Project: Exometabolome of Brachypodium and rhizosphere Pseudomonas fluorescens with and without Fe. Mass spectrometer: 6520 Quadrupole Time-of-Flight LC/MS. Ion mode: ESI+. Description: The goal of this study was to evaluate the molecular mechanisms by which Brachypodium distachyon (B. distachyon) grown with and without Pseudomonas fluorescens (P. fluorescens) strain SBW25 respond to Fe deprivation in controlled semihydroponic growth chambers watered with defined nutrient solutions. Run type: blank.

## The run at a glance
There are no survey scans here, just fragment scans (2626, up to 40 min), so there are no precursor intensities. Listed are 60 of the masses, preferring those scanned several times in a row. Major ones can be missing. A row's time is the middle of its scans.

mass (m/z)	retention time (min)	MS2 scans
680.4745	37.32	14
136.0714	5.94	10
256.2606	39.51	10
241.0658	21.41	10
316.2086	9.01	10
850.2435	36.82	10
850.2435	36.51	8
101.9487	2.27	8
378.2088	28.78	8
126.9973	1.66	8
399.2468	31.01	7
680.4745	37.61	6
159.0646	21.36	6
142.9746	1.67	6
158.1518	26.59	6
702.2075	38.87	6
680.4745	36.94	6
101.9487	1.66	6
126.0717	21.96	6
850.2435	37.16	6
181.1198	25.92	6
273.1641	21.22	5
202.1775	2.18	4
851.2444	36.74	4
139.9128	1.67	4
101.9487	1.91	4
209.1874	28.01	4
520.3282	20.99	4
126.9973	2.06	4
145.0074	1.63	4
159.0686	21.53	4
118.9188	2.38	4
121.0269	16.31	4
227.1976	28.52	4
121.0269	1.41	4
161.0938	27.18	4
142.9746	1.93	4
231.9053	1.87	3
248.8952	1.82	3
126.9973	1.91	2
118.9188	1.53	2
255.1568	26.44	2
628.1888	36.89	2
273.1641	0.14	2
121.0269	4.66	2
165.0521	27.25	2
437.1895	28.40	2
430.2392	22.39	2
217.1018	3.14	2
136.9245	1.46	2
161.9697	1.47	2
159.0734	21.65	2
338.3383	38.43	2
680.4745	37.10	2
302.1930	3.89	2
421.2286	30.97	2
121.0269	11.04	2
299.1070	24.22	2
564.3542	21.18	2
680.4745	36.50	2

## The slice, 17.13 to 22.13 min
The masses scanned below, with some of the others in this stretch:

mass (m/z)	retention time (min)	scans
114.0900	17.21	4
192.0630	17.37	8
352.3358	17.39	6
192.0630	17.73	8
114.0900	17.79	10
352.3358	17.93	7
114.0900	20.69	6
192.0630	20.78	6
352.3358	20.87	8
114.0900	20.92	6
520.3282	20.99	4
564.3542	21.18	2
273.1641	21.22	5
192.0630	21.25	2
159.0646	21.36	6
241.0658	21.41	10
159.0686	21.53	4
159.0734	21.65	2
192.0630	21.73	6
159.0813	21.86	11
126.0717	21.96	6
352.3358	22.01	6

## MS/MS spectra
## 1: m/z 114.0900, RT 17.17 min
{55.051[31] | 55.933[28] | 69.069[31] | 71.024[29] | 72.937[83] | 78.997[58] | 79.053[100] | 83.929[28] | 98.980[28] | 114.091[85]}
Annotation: Ion formula probably C6H12NO+. Some main peaks are unassigned, so the spectrum may be mixed.

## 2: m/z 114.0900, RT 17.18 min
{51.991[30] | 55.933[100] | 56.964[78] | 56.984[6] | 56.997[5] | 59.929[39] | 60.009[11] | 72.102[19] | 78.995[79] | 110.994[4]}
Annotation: Ion formula probably C6H12NO+. This scan alone may not settle the call. Some main peaks are unassigned, so the spectrum may be mixed.

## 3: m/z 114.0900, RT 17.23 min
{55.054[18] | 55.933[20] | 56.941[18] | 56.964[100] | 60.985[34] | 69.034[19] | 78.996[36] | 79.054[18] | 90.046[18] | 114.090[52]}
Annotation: The ion is C6H12NO+. This scan alone may not settle the call. Some main peaks are unassigned, so the spectrum may be mixed.

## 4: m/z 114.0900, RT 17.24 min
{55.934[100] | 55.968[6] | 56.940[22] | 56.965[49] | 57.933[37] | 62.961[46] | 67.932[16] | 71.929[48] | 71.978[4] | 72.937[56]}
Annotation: Reads as inorganic or metal-containing ion.

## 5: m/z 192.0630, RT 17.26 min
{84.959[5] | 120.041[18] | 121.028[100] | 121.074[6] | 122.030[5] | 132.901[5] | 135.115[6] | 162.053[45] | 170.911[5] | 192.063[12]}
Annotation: Ion formula probably C10H10NO3+.
Fragment ions: 121.028 = C7H5O2+ loss of C3H5NO | 162.053 = C9H8NO2+ loss of CH2O | 192.063 = C10H10NO3+ (precursor)

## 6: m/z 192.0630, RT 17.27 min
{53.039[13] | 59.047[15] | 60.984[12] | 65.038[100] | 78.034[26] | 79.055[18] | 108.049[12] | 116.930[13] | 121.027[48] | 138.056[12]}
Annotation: Likely formula C10H9NO3 ([M+H]+, ion C10H10NO3+). This scan alone may not settle the call.
Fragment ions: 65.038 = C5H5+ | 78.034 = C5H4N+ | 121.027 = C7H5O2+ loss of C3H5NO

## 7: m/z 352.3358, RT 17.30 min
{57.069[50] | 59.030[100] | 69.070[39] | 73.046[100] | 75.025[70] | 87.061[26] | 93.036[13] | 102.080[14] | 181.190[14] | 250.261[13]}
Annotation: By mass alone: 57.069 C4H9+. Formula: undetermined. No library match.

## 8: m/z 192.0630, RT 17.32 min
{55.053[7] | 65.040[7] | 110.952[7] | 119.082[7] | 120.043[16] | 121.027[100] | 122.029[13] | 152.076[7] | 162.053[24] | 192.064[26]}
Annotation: Ion formula probably C10H10NO3+.
Fragment ions: 55.053 = C4H7+ | 120.043 = C7H6NO+ loss of C3H4O2 | 121.027 = C7H5O2+ loss of C3H5NO | 162.053 = C9H8NO2+ loss of CH2O | 192.064 = C10H10NO3+ (precursor)

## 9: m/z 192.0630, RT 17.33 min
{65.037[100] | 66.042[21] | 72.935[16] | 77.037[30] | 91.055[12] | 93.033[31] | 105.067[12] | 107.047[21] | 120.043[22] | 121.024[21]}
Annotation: Likely formula C10H9NO3 ([M+H]+, ion C10H10NO3+). This scan alone may not settle the call.
Fragment ions: 65.037 = C5H5+ | 93.033 = C6H5O+ loss of C4H5NO2 | 107.047 = C7H7O+ loss of C3H3NO2 | 120.043 = C7H6NO+ loss of C3H4O2

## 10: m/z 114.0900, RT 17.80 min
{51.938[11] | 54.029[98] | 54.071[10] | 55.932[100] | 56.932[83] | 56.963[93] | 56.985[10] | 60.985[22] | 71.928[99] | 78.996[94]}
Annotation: Ion formula probably C6H12NO+. This scan alone may not settle the call. Some main peaks are unassigned, so the spectrum may be mixed.

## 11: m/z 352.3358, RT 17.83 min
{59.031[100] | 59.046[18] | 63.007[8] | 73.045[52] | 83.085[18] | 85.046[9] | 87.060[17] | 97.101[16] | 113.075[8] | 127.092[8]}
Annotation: By mass alone: 97.101 C7H13+, 83.085 C6H11+. Formula: undetermined. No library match.

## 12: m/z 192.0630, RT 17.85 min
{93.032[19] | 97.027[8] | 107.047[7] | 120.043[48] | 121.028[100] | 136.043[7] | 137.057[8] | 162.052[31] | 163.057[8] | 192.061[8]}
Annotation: Ion formula probably C10H10NO3+.
Fragment ions: 93.032 = C6H5O+ loss of C4H5NO2 | 97.027 = C5H5O2+ loss of C5H5NO | 120.043 = C7H6NO+ loss of C3H4O2 | 121.028 = C7H5O2+ loss of C3H5NO

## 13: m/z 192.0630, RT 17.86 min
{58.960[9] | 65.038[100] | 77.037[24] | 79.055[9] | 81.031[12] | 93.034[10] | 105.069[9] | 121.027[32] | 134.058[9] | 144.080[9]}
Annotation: Ion formula probably C10H10NO3+. This scan alone may not settle the call.
Fragment ions: 65.038 = C5H5+ | 79.055 = C6H7+ | 105.069 = C8H9+ loss of C2HNO3 | 121.027 = C7H5O2+ loss of C3H5NO | 134.058 = C8H8NO+ loss of C2H2O2

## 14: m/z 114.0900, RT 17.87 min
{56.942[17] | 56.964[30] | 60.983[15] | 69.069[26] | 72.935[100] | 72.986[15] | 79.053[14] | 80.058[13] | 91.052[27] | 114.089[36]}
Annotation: Ion formula probably C6H12NO+. This scan alone may not settle the call. Some main peaks are unassigned, so the spectrum may be mixed.

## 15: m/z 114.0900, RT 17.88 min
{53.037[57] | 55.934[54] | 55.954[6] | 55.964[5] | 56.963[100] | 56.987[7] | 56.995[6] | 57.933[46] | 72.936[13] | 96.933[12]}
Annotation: Reads as inorganic or metal-containing ion.

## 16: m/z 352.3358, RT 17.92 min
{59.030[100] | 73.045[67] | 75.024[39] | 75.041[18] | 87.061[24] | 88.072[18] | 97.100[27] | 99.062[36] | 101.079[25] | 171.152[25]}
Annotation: By mass alone: 97.100 C7H13+. Formula: undetermined. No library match.

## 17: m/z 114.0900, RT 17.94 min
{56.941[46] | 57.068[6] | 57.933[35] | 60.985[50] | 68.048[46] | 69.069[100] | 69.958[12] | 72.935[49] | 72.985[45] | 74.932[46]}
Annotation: Likely formula C6H11NO ([M+H]+, ion C6H12NO+). Some main peaks are unassigned, so the spectrum may be mixed.

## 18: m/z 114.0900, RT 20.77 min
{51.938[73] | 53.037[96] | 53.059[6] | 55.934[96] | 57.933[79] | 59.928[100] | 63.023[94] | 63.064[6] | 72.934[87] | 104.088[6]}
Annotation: Ion formula probably C6H12NO+. This scan alone may not settle the call. Some main peaks are unassigned, so the spectrum may be mixed.

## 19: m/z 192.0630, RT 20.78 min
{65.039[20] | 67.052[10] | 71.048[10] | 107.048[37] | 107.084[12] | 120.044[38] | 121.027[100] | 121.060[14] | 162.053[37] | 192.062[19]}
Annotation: Ion formula probably C10H10NO3+.
Fragment ions: 71.048 = C4H7O+ | 107.048 = C7H7O+ loss of C3H3NO2 | 120.044 = C7H6NO+ loss of C3H4O2 | 121.027 = C7H5O2+ loss of C3H5NO | 162.053 = C9H8NO2+ loss of CH2O | 192.062 = C10H10NO3+ (precursor)

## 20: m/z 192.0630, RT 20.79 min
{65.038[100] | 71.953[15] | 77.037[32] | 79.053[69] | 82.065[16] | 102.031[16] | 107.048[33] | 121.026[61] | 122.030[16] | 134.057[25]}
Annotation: Ion formula probably C10H10NO3+. This scan alone may not settle the call.
Fragment ions: 65.038 = C5H5+ | 77.037 = C6H5+ | 79.053 = C6H7+ | 107.048 = C7H7O+ loss of C3H3NO2 | 121.026 = C7H5O2+ loss of C3H5NO

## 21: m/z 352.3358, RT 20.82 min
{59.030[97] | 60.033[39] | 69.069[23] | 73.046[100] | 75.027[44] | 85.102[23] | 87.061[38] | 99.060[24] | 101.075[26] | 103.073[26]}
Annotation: By mass alone: 69.069 C5H9+. Formula: undetermined. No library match.

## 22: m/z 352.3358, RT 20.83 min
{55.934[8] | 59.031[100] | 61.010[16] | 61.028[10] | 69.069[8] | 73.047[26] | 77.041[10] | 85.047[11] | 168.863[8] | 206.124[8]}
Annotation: By mass alone: 69.069 C5H9+, 61.028 C2H5O2+. Formula: undetermined. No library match.

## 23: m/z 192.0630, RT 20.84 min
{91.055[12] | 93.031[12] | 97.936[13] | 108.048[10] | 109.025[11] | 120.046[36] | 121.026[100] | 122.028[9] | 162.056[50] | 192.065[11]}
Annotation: Ion formula probably C10H10NO3+. This scan alone may not settle the call. Some main peaks are unassigned, so the spectrum may be mixed.

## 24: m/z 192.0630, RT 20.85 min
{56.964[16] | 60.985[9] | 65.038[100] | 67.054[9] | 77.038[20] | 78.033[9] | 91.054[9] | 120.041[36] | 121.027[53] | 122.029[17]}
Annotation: Ion formula probably C10H10NO3+.
Fragment ions: 65.038 = C5H5+ | 67.054 = C5H7+ | 77.038 = C6H5+ | 78.033 = C5H4N+ | 91.054 = C7H7+ | 121.027 = C7H5O2+ loss of C3H5NO

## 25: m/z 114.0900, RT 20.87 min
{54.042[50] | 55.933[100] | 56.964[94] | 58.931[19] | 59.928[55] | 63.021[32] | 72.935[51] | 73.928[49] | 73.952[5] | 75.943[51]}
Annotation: The ion is C6H12NO+. This scan alone may not settle the call. Some main peaks are unassigned, so the spectrum may be mixed.

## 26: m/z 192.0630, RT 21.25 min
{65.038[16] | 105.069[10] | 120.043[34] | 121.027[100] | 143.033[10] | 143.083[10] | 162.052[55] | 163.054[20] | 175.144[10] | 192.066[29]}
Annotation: Mass differences fit CH2O to 162.052. By mass alone: 105.069 C8H9+, 65.038 C5H5+. Formula: undetermined. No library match.

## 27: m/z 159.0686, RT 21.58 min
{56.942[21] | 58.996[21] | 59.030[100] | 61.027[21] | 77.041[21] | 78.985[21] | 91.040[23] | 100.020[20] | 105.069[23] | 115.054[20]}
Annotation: By mass alone: 115.054 C9H7+, 105.069 C8H9+. Formula: undetermined. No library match.

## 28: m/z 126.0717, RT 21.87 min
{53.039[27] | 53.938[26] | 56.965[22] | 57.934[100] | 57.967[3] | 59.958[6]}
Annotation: Reads as inorganic or metal-containing ion. This scan alone may not settle the call.

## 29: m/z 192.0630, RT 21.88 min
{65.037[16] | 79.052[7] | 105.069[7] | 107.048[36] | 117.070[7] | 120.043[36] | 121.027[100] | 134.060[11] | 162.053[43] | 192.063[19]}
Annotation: Ion formula probably C10H10NO3+. The call may need more than this one scan.
Fragment ions: 65.037 = C5H5+ | 105.069 = C8H9+ loss of C2HNO3 | 107.048 = C7H7O+ loss of C3H3NO2 | 120.043 = C7H6NO+ loss of C3H4O2 | 121.027 = C7H5O2+ loss of C3H5NO | 134.060 = C8H8NO+ loss of C2H2O2 | 162.053 = C9H8NO2+ loss of CH2O | 192.063 = C10H10NO3+ (precursor)

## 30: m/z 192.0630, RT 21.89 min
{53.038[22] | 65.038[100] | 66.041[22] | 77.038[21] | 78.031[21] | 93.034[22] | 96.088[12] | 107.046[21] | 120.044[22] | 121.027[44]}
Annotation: Ion formula probably C10H10NO3+. The call may need more than this one scan.
Fragment ions: 53.038 = C4H5+ | 65.038 = C5H5+ | 77.038 = C6H5+ | 120.044 = C7H6NO+ loss of C3H4O2 | 121.027 = C7H5O2+ loss of C3H5NO

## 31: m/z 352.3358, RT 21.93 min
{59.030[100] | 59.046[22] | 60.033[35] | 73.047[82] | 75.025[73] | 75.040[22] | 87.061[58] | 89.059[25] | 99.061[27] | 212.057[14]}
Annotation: By mass alone: 89.059 C4H9O2+. Commonly read as 89.059 (polyethylene glycol unit), though other structures fit. Formula: undetermined. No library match.

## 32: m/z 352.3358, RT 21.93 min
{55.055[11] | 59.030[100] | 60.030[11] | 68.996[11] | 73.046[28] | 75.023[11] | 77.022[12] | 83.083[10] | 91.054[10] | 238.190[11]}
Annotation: By mass alone: 91.054 C7H7+, 77.022 C2H5O3+, 55.055 C4H7+. Formula: undetermined. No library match.

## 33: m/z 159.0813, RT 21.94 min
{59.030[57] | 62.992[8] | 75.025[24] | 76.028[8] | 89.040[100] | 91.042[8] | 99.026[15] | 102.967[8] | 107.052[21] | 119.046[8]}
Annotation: Formula: undetermined. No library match.

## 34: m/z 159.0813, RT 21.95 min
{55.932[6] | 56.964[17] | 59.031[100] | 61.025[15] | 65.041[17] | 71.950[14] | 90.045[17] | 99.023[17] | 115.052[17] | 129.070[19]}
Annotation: Mass differences fit CH2O to 129.070. By mass alone: 129.070 C10H9+. Formula: undetermined. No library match.

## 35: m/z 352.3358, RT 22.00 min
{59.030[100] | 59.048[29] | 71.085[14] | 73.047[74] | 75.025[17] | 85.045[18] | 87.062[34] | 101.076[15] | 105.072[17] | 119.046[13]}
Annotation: By mass alone: 71.085 C5H11+. Formula: undetermined. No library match.

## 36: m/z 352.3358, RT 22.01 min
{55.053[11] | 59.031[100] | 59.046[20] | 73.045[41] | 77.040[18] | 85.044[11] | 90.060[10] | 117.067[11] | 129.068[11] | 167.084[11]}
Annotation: By mass alone: 55.053 C4H7+. Formula: undetermined. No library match.

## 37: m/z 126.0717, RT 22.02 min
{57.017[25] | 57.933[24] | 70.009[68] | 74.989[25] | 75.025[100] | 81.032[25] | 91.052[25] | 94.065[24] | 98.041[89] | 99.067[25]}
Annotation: Reads as inorganic or metal-containing ion. This scan alone may not settle the call.

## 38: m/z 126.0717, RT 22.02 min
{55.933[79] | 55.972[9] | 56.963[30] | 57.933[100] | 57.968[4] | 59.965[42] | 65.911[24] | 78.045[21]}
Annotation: Reads as inorganic or metal-containing ion. This scan alone may not settle the call.

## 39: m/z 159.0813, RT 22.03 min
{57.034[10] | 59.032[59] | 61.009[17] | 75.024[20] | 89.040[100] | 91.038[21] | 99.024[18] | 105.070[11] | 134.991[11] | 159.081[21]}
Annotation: By mass alone: 105.070 C8H9+. Formula: undetermined. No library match.

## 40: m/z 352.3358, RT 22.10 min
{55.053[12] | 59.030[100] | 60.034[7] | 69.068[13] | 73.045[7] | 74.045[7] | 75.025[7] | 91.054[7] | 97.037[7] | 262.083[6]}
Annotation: By mass alone: 91.054 C7H7+, 55.053 C4H7+. Formula: undetermined. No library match.

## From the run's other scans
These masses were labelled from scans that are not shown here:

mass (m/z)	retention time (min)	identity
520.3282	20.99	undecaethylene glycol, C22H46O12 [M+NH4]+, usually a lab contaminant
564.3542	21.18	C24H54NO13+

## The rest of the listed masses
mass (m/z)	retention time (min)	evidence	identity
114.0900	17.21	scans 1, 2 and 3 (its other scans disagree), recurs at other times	tentatively C6H12NO+ (the spectrum may be mixed) (perhaps background, or a peak's tail)
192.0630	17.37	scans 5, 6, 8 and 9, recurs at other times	probably C10H9NO3 [M+H]+ (perhaps background, or a peak's tail)
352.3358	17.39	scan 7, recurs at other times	no label (perhaps background, or a peak's tail)
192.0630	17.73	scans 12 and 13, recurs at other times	tentatively C10H10NO3+ (perhaps background, or a peak's tail)
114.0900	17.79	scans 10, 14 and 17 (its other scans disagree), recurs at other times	probably C6H11NO [M+H]+ (the spectrum may be mixed) (perhaps background, or a peak's tail)
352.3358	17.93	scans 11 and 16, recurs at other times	no label (perhaps background, or a peak's tail)
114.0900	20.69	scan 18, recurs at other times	tentatively C6H12NO+ (the spectrum may be mixed) (perhaps background, or a peak's tail)
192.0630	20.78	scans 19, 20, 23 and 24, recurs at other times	tentatively C10H10NO3+ (perhaps background, or a peak's tail)
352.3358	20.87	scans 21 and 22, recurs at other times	no label (perhaps background, or a peak's tail)
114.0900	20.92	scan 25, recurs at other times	probably C6H12NO+ (the spectrum may be mixed) (perhaps background, or a peak's tail)
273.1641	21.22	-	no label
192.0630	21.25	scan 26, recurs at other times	no label (perhaps background, or a peak's tail)
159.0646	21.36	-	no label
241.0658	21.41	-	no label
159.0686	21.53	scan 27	no label
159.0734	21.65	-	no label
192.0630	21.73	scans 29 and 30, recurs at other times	tentatively C10H10NO3+ (perhaps background, or a peak's tail)
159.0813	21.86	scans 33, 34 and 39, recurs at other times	no label (perhaps background, or a peak's tail)
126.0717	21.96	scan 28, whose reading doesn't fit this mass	no label
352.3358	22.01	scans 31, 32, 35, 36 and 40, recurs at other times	no label (perhaps background, or a peak's tail)